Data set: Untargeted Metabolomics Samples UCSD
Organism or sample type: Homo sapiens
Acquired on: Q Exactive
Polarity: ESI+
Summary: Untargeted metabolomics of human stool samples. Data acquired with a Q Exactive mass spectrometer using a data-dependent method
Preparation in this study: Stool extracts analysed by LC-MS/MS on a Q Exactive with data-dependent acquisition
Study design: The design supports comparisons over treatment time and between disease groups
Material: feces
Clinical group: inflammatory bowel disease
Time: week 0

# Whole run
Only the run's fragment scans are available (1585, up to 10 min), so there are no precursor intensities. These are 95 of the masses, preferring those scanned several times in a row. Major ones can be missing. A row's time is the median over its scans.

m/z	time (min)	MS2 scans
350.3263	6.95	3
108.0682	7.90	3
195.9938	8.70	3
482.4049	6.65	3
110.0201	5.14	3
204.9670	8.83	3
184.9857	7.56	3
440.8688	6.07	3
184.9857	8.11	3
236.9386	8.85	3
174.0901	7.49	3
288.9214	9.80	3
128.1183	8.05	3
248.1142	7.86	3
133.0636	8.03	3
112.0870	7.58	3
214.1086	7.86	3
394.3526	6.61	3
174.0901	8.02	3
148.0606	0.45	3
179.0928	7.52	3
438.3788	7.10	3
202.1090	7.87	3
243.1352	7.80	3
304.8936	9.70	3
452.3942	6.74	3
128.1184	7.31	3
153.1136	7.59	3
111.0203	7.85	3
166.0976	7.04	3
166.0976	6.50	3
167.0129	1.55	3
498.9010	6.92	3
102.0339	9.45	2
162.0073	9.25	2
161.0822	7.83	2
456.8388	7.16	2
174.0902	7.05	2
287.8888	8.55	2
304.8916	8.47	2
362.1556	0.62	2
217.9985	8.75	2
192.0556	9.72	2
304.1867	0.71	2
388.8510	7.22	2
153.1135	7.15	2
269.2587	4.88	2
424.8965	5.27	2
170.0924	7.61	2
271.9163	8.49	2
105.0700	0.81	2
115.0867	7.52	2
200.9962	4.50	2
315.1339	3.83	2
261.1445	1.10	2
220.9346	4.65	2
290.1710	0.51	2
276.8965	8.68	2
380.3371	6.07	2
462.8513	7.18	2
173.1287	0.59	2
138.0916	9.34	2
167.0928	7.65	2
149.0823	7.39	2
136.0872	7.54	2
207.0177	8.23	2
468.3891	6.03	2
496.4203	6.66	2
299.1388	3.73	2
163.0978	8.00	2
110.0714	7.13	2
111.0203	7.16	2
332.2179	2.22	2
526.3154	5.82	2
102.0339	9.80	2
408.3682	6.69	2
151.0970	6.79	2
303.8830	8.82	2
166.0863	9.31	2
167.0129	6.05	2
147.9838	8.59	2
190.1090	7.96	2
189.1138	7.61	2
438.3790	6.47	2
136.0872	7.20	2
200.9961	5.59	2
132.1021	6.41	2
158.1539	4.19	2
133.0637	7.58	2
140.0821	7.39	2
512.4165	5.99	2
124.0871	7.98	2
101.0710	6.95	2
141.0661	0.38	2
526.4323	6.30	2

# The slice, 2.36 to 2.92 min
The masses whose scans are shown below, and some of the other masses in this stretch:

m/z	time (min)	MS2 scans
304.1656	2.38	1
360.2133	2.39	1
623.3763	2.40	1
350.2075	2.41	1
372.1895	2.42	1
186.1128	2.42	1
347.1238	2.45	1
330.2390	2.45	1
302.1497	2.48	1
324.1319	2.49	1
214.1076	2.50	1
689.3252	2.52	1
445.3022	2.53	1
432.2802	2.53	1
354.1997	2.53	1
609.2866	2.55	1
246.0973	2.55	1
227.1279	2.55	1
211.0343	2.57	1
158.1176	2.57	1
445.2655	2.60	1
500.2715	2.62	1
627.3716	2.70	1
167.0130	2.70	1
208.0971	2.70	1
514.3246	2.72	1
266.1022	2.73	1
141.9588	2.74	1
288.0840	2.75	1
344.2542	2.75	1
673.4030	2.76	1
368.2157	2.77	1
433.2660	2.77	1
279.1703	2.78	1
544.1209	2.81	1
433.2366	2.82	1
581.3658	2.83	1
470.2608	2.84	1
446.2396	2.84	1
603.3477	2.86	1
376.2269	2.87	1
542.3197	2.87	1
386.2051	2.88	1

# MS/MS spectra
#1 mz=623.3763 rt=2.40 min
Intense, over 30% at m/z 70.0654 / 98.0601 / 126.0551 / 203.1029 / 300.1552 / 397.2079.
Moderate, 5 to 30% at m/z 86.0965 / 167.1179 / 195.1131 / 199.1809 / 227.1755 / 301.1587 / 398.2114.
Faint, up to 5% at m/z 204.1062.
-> Likely formula C30H50N6O8 ([M+H]+, ion C30H51N6O8+). Class: Polypeptides.
Peak assignments:
  70.0654: C4H8N+
  86.0965: C5H12N+
  98.0601: C5H8NO+
  126.0551: C6H8NO2+
  167.1179: C9H15N2O+
  195.1131: C10H15N2O2+
  199.1809: C11H23N2O+
  203.1029: C8H15N2O4+
  227.1755: C12H23N2O2+
  300.1552: C13H22N3O5+
  397.2079: C18H29N4O6+

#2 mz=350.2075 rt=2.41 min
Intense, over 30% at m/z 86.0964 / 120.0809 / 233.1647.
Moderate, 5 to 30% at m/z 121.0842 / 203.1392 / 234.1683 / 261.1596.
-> [M+H]+ of C18H27N3O4; a weak lead is Phe-Ile-Ala, CCC(C)C(NC(=O)C(N)Cc1ccccc1)C(=O)NC(C)C(=O)O or something close to it. Class: Polypeptides.
Peak assignments:
  86.0964: C5H12N+
  120.0809: C8H10N+
  203.1392: C9H19N2O3+
  233.1647: C14H21N2O+
  261.1596: C15H21N2O2+ loss of C3H7NO2
Ranked candidates for C18H27N3O4 [M+H]+:
  Phe-Ile-Ala, CCC(C)C(NC(=O)C(N)Cc1ccccc1)C(=O)NC(C)C(=O)O 7%
  Leu-Phe-Ala, CC(C)CC(N)C(=O)NC(Cc1ccccc1)C(=O)NC(C)C(=O)O 6%
  Ile-Phe-Ala, CCC(C)C(N)C(=O)NC(Cc1ccccc1)C(=O)NC(C)C(=O)O 4%
  Phe-Ala-Ile, CCC(C)C(NC(=O)C(C)NC(=O)C(N)Cc1ccccc1)C(=O)O 3%
  not listed 80%

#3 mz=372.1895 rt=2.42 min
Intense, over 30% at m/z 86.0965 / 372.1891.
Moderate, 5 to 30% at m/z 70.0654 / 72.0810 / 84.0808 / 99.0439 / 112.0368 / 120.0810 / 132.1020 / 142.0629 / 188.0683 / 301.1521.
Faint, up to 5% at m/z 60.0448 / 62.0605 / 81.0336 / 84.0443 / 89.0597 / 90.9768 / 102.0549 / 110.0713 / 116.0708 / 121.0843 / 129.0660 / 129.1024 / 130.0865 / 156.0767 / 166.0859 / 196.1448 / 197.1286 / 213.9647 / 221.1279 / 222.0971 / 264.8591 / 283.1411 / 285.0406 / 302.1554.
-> Appears at about the same time as scan 2, and together they fit one molecule, C18H27N3O4, as [M+H]+ there and [M+Na]+ here. [M+Na]+ of C18H27N3O4; a weak lead is Phe-Ile-Ala, CCC(C)C(NC(=O)C(N)Cc1ccccc1)C(=O)NC(C)C(=O)O or something close to it. Another ion of the same compound would help confirm this.
Peak assignments:
  60.0448: C2H6NO+
  62.0605: C2H8NO+
  70.0654: C4H8N+
  72.0810: C4H10N+
  81.0336: C5H5O+
  84.0443: C4H6NO+
  84.0808: C5H10N+
  86.0965: C5H12N+
  99.0439: C5H7O2+
  102.0549: C4H8NO2+
  110.0713: C5H8N3+
  112.0368: C3H7NNaO2+
  116.0708: C5H10NO2+
  120.0810: C8H10N+
  129.0660: C5H9N2O2+
  129.1024: C6H13N2O+
  130.0865: C6H12NO2+
  132.1020: C6H14NO2+
  142.0629: C8H9NNa+
  156.0767: C6H10N3O2+
  166.0859: C9H12NO2+
  188.0683: C9H11NNaO2+
  196.1448: C10H18N3O+
  197.1286: C10H17N2O2+
  221.1279: C12H17N2O2+
  283.1411: C15H20N2NaO2+ loss of C3H7NO2
  301.1521: C15H22N2NaO3+ loss of C3H5NO
  372.1891: C18H27N3NaO4+ (precursor)

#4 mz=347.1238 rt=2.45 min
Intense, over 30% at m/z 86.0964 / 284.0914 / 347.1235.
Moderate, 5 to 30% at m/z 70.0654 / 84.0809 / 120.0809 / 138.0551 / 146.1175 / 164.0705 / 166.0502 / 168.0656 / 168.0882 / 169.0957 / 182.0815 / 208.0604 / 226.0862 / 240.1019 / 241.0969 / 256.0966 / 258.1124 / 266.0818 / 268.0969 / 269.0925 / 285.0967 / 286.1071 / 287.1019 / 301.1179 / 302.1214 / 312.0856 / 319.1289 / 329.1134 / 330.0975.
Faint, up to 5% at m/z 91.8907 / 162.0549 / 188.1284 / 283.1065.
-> Ion formula C17H19N2O6+; adduct and structure open.
Peak assignments:
  70.0654: C4H8N+
  84.0809: C5H10N+
  86.0964: C5H12N+
  120.0809: C8H10N+
  138.0551: C7H8NO2+
  162.0549: C9H8NO2+
  164.0705: C9H10NO2+
  166.0502: C8H8NO3+
  168.0656: C8H10NO3+
  182.0815: C9H12NO3+
  208.0604: C10H10NO4+
  226.0862: C14H12NO2+
  240.1019: C15H14NO2+
  241.0969: C14H13N2O2+
  256.0966: C15H14NO3+ loss of C2H5NO3
  258.1124: C15H16NO3+ loss of C2H3NO3
  266.0818: C16H12NO3+
  268.0969: C16H14NO3+ loss of CH5NO3
  269.0925: C15H13N2O3+ loss of C2H6O3
  284.0914: C16H14NO4+ loss of CH5NO2
  286.1071: C16H16NO4+ loss of CH3NO2
  287.1019: C15H15N2O4+ loss of C2H4O2
  301.1179: C16H17N2O4+ loss of CH2O2
  319.1289: C16H19N2O5+ loss of CO
  329.1134: C17H17N2O5+ loss of H2O
  330.0975: C17H16NO6+ loss of NH3
  347.1235: C17H19N2O6+ (precursor)

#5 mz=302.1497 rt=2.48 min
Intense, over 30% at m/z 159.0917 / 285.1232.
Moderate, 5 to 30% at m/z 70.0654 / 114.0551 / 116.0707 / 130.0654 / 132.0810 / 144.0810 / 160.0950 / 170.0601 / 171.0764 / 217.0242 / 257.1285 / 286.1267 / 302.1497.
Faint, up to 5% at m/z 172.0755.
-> Formula C16H19N3O3, ion [M+H]+. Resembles trp-pro (NC(Cc1c[nH]c2ccccc12)C(=O)N1CCCC1C(=O)O) but not peak for peak; possibly an isomer.
Peak assignments:
  132.0810: C9H10N+
  144.0810: C10H10N+
  159.0917: C10H11N2+
  170.0601: C11H8NO+
  257.1285: C15H17N2O2+ loss of CH3NO
  285.1232: C16H17N2O3+ loss of NH3
  302.1497: C16H20N3O3+ (precursor)

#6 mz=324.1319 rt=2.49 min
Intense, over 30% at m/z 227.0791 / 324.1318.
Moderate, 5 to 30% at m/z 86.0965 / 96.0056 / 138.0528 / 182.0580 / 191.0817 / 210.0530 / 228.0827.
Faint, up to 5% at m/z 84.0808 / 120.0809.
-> Appears at about the same time as scan 5, and together they fit one molecule, C16H19N3O3, as [M+H]+ there and [M+Na]+ here. Going by this scan only: [M+Na]+ of C16H19N3O3; a weak lead is prolyltryptophan, O=C(O)C(Cc1c[nH]c2ccccc12)NC(=O)C1CCCN1 or something close to it.
Peak assignments:
  84.0808: C5H10N+
  86.0965: C5H12N+
  96.0056: C2H3NNaO2+
  120.0809: C8H10N+
  138.0528: C5H9NNaO2+
  182.0580: C10H9NNaO+
  191.0817: C10H11N2O2+
  210.0530: C11H9NNaO2+
  227.0791: C11H12N2NaO2+ loss of C5H7NO
  324.1318: C16H19N3NaO3+ (precursor)

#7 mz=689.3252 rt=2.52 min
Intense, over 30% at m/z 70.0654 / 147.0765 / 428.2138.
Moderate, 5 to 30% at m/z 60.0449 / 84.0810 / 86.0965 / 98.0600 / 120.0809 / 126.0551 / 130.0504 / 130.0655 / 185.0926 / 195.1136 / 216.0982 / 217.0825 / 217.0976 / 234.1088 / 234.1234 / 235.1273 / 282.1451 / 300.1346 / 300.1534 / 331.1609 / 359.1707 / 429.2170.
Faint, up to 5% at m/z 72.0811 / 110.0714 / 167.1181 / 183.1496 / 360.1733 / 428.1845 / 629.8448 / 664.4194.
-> Likely formula C31H44N8O10 ([M+H]+, ion C31H45N8O10+).
Peak assignments:
  60.0449: C2H6NO+
  70.0654: C4H8N+
  72.0811: C4H10N+
  84.0810: C5H10N+
  86.0965: C5H12N+
  98.0600: C5H8NO+
  110.0714: C5H8N3+
  120.0809: C8H10N+
  126.0551: C6H8NO2+
  130.0504: C5H8NO3+
  130.0655: C9H8N+
  147.0765: C5H11N2O3+
  167.1181: C9H15N2O+
  183.1496: C10H19N2O+
  185.0926: C8H13N2O3+
  195.1136: C10H15N2O2+
  216.0982: C8H14N3O4+
  217.0976: C12H13N2O2+
  234.1088: C8H16N3O5+
  234.1234: C12H16N3O2+
  282.1451: C13H20N3O4+
  300.1346: C16H18N3O3+
  428.2138: C18H30N5O7+

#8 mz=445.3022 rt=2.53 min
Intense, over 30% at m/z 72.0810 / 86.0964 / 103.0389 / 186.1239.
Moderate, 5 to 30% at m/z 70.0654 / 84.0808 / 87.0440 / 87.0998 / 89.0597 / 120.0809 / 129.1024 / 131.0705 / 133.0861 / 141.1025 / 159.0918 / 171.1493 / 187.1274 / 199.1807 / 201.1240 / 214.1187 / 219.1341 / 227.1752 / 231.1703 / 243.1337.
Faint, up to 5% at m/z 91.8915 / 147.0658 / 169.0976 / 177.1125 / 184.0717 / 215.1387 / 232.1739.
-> Likely formula C21H40N4O6 ([M+H]+, ion C21H41N4O6+).
Peak assignments:
  70.0654: C4H8N+
  72.0810: C4H10N+
  84.0808: C5H10N+
  86.0964: C5H12N+
  87.0440: C4H7O2+
  103.0389: C4H7O3+
  120.0809: C8H10N+
  129.1024: C6H13N2O+
  131.0705: C6H11O3+
  141.1025: C7H13N2O+
  159.0918: C10H11N2+
  169.0976: C8H13N2O2+
  171.1493: C9H19N2O+
  184.0717: C7H10N3O3+
  186.1239: C8H16N3O2+
  199.1807: C11H23N2O+
  201.1240: C9H17N2O3+
  214.1187: C9H16N3O3+
  215.1387: C10H19N2O3+
  219.1341: C9H19N2O4+
  227.1752: C12H23N2O2+
  231.1703: C11H23N2O3+
  243.1337: C11H19N2O4+

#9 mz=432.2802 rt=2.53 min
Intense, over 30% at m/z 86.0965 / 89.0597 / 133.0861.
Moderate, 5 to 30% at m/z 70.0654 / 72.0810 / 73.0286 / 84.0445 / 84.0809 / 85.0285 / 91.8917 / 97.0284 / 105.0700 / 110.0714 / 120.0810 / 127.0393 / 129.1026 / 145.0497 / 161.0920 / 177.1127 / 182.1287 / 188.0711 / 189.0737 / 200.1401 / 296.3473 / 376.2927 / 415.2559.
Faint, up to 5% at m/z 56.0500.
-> Ion formula C18H42NO10+; adduct and structure open. Class: Organooxygen compounds.
Peak assignments:
  73.0286: C3H5O2+
  85.0285: C4H5O2+
  89.0597: C4H9O2+
  97.0284: C5H5O2+
  105.0700: C8H9+
  127.0393: C6H7O3+
  133.0861: C6H13O3+
  145.0497: C6H9O4+
  177.1127: C8H17O4+
  188.0711: C11H10NO2+

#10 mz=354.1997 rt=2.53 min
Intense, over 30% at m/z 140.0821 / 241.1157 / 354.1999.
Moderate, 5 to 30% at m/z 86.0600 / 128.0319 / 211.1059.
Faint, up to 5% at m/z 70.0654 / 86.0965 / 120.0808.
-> Likely formula C15H29N3O5 ([M+Na]+, ion C15H29N3NaO5+).
Peak assignments:
  70.0654: C4H8N+
  86.0600: C4H8NO+
  86.0965: C5H12N+
  120.0808: C8H10N+
  128.0319: C3H7NNaO3+
  140.0821: C6H10N3O+
  211.1059: C8H16N2NaO3+
  241.1157: C9H18N2NaO4+
  354.1999: C15H29N3NaO5+ (precursor)

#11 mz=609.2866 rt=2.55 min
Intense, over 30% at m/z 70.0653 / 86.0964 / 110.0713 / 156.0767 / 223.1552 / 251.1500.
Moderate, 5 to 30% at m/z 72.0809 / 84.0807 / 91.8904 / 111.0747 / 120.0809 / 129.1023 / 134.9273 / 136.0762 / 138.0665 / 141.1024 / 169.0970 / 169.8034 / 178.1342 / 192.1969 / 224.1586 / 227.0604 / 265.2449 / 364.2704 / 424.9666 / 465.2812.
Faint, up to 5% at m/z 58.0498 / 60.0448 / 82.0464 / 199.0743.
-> Small ions: 169.0970 C8H13N2O2+, 156.0767 C6H10N3O2+, 141.1024 C7H13N2O+, 138.0665 C6H8N3O+, 136.0762 C8H10NO+, 129.1023 C6H13N2O+, 120.0809 C8H10N+, 110.0713 C5H8N3+, 86.0964 C5H12N+, 84.0807 C5H10N+, 72.0809 C4H10N+, 70.0653 C4H8N+.

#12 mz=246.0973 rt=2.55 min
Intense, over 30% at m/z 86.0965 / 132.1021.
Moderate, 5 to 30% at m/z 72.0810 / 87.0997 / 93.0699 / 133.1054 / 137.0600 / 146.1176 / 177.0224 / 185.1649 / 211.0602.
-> Likely formula C10H15NO6 ([M+H]+, ion C10H16NO6+). A better scan would help confirm this.
Peak assignments:
  72.0810: C4H10N+
  86.0965: C5H12N+
  93.0699: C7H9+
  132.1021: C6H14NO2+
  137.0600: C8H9O2+
  146.1176: C7H16NO2+ loss of C3O4
  211.0602: C10H11O5+ loss of H2O + NH3
Ranked candidates for C10H15NO6 [M+H]+:
  CC(C)C(NC(=O)C(=O)CCC(=O)O)C(=O)O (in silico) 11%
  2-formamido-3-oxo-2-propan-2-ylhexanedioic acid, CC(C)C(NC=O)(C(=O)O)C(=O)CCC(=O)O 4%
  not listed 85%

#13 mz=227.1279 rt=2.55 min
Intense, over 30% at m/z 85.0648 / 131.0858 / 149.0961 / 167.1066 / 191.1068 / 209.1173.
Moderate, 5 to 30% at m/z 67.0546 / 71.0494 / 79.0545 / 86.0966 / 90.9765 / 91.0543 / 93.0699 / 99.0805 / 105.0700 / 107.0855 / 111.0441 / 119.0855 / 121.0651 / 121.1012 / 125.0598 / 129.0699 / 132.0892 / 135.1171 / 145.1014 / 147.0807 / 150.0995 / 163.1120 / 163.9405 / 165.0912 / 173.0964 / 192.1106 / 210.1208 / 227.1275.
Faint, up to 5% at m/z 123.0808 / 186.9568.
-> Formula C12H18O4, ion [M+H]+. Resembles 12-hydroxyjasmonic acid (O=C(O)CC1CCC(=O)C1CC=CCCO) but not peak for peak; possibly an isomer.
Peak assignments:
  67.0546: C5H7+
  71.0494: C4H7O+
  79.0545: C6H7+
  85.0648: C5H9O+
  93.0699: C7H9+
  105.0700: C8H9+
  111.0441: C6H7O2+
  119.0855: C9H11+
  125.0598: C7H9O2+
  131.0858: C10H11+
  145.1014: C11H13+
  147.0807: C10H11O+
  149.0961: C10H13O+ loss of C2H6O3
  163.1120: C11H15O+ loss of CH2O2 + H2O
  165.0912: C10H13O2+ loss of C2H6O2
  167.1066: C10H15O2+ loss of C2H4O2
  173.0964: C12H13O+ loss of 3 H2O
  191.1068: C12H15O2+ loss of 2 H2O
  209.1173: C12H17O3+ loss of H2O
  227.1275: C12H19O4+ (precursor)

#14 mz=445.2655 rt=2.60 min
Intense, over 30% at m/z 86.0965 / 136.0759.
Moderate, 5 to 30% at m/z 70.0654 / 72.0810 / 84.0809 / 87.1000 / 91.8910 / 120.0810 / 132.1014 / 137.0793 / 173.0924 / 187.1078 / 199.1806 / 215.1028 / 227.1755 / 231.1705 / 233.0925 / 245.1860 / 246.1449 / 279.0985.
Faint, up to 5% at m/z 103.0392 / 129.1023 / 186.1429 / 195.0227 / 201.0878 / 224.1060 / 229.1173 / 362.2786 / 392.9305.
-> Likely formula C20H36N4O7 ([M+H]+, ion C20H37N4O7+).
Peak assignments:
  70.0654: C4H8N+
  72.0810: C4H10N+
  84.0809: C5H10N+
  86.0965: C5H12N+
  103.0392: C4H7O3+
  120.0810: C8H10N+
  129.1023: C6H13N2O+
  132.1014: C6H14NO2+
  136.0759: C8H10NO+
  173.0924: C7H13N2O3+
  187.1078: C8H15N2O3+
  199.1806: C11H23N2O+
  201.0878: C8H13N2O4+
  215.1028: C9H15N2O4+
  227.1755: C12H23N2O2+
  231.1705: C11H23N2O3+
  233.0925: C12H13N2O3+
  245.1860: C12H25N2O3+
  246.1449: C10H20N3O4+

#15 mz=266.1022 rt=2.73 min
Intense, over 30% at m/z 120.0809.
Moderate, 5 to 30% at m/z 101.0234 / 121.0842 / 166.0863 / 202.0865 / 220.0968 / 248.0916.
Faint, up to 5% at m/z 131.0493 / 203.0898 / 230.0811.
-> [M+H]+ of C13H15NO5, probably N-succinyl-phenylalanine, O=C(O)CCC(=O)NC(Cc1ccccc1)C(=O)O. Class: Carboxylic acids and derivatives.
Peak assignments:
  101.0234: C4H5O3+
  120.0809: C8H10N+ phenylalanine immonium
  131.0493: C9H7O+
  166.0863: C9H12NO2+
  202.0865: C12H12NO2+ loss of CH2O2 + H2O
  220.0968: C12H14NO3+ loss of CH2O2
  230.0811: C13H12NO3+ loss of 2 H2O
  248.0916: C13H14NO4+ loss of H2O
Ranked candidates for C13H15NO5 [M+H]+:
  N-succinyl-phenylalanine, O=C(O)CCC(=O)NC(Cc1ccccc1)C(=O)O 74%
  not listed 26%

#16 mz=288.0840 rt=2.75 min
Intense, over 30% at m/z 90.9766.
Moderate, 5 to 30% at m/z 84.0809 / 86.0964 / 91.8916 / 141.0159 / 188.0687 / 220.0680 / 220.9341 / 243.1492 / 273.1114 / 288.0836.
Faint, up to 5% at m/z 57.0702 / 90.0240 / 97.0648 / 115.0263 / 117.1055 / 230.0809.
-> Comes out with scan 15, and together they fit one molecule, C13H15NO5, as [M+H]+ there and [M+Na]+ here. The ion is then C13H15NNaO5+.

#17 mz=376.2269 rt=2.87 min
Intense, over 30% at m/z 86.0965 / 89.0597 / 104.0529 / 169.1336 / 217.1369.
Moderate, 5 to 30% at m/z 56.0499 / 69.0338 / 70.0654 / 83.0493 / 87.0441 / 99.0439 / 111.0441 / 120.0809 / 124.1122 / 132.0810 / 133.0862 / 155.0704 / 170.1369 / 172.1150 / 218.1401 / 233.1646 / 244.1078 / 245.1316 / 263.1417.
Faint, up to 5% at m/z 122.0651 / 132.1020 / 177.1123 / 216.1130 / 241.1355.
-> [M+H]+ of C17H33N3O4S; a weak lead is Met-Leu-Leu, CSCCC(N)C(=O)NC(CC(C)C)C(=O)NC(CC(C)C)C(=O)O or something close to it.
Peak assignments:
  56.0499: C3H6N+
  69.0338: C4H5O+
  70.0654: C4H8N+
  83.0493: C5H7O+
  86.0965: C5H12N+
  87.0441: C4H7O2+
  99.0439: C5H7O2+
  104.0529: C4H10NS+
  111.0441: C6H7O2+
  120.0809: C8H10N+
  124.1122: C8H14N+
  132.0810: C9H10N+
  132.1020: C6H14NO2+
  155.0704: C8H11O3+
  169.1336: C9H17N2O+
  172.1150: C9H18NS+
  217.1369: C10H21N2OS+
  233.1646: C14H21N2O+
  245.1316: C11H21N2O2S+
  263.1417: C11H23N2O3S+

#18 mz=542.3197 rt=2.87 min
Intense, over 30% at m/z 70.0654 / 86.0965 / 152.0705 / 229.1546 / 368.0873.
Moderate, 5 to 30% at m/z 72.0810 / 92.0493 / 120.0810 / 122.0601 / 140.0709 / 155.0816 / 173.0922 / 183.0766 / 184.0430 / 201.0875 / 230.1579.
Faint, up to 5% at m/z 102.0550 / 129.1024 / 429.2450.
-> Likely formula C25H43N5O8 ([M+H]+, ion C25H44N5O8+).
Peak assignments:
  70.0654: C4H8N+
  72.0810: C4H10N+
  86.0965: C5H12N+
  92.0493: C6H6N+
  102.0550: C4H8NO2+
  120.0810: C8H10N+
  122.0601: C7H8NO+
  129.1024: C6H13N2O+
  140.0709: C7H10NO2+
  152.0705: C8H10NO2+
  155.0816: C7H11N2O2+
  173.0922: C7H13N2O3+
  183.0766: C8H11N2O3+
  201.0875: C8H13N2O4+
  229.1546: C11H21N2O3+

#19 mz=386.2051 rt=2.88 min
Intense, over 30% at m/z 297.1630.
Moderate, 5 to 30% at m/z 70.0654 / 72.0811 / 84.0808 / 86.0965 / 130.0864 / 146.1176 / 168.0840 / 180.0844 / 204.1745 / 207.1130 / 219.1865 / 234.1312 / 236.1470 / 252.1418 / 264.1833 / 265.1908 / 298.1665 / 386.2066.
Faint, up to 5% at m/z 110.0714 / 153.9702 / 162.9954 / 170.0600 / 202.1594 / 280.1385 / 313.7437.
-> Ion formula C19H29N3NaO4+; adduct and structure open. Another ion of the same compound would help confirm this.

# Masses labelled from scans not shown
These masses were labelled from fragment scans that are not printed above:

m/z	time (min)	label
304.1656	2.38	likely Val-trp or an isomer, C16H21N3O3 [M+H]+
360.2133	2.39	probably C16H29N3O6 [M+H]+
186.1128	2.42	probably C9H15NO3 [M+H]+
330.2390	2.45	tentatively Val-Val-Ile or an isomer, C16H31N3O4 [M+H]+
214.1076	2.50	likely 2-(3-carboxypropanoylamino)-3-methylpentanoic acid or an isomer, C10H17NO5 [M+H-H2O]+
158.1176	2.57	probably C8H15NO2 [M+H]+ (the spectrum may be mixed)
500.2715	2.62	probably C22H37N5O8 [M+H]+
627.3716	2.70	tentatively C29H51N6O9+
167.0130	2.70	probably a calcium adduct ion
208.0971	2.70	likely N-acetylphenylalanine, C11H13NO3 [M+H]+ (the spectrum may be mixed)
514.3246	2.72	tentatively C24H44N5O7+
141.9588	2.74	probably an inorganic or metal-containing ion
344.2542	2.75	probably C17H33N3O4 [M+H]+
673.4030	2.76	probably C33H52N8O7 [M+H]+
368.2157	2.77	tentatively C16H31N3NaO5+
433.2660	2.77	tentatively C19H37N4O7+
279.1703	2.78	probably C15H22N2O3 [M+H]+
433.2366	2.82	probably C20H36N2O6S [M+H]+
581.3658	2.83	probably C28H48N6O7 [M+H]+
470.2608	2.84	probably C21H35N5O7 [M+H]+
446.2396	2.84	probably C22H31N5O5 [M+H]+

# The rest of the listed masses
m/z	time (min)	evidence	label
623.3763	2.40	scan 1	probably C30H50N6O8 [M+H]+
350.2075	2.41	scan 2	tentatively Phe-Ile-Ala or an isomer, C18H27N3O4 [M+H]+
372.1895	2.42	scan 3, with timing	probably [M+Na]+ of the molecule that gives 350.2075 (tentatively Phe-Ile-Ala or an isomer)
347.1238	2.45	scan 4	C17H19N2O6+
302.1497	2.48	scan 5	tentatively trp-pro or an isomer, C16H19N3O3 [M+H]+
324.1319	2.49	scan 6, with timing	tentatively prolyltryptophan or an isomer, C16H19N3O3 [M+Na]+, though it may just be [M+Na]+ of the molecule that gives 302.1497 (tentatively trp-pro or an isomer)
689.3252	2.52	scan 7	probably C31H44N8O10 [M+H]+
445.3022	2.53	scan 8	probably C21H40N4O6 [M+H]+
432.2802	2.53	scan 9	C18H42NO10+
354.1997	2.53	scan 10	probably C15H29N3O5 [M+Na]+
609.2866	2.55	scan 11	unknown
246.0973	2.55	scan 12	probably C10H15NO6 [M+H]+
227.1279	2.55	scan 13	tentatively 12-hydroxyjasmonic acid or an isomer, C12H18O4 [M+H]+
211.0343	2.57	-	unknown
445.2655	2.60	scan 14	probably C20H36N4O7 [M+H]+
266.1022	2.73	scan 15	likely N-succinyl-phenylalanine, C13H15NO5 [M+H]+
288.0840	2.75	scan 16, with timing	probably [M+Na]+ of the molecule that gives 266.1022 (likely N-succinyl-phenylalanine)
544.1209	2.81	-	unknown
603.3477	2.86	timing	probably [M+Na]+ of the molecule that gives 581.3658 (C28H48N6O7)
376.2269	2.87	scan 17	tentatively Met-Leu-Leu or an isomer, C17H33N3O4S [M+H]+
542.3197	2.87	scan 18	probably C25H43N5O8 [M+H]+
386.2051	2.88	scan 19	probably C19H29N3NaO4+

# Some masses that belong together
- At 2.41 min, 2 masses probably come from one molecule, tentatively Phe-Ile-Ala or an isomer (C18H27N3O4): 350.2075 [M+H]+ and 372.1895 [M+Na]+.
- At 2.73 min, 2 masses probably come from one molecule, likely N-succinyl-phenylalanine (C13H15NO5): 266.1022 [M+H]+ and 288.0840 [M+Na]+.
- At 2.83 min, 2 masses probably come from one molecule, C28H48N6O7: 581.3658 [M+H]+ and 603.3477 [M+Na]+.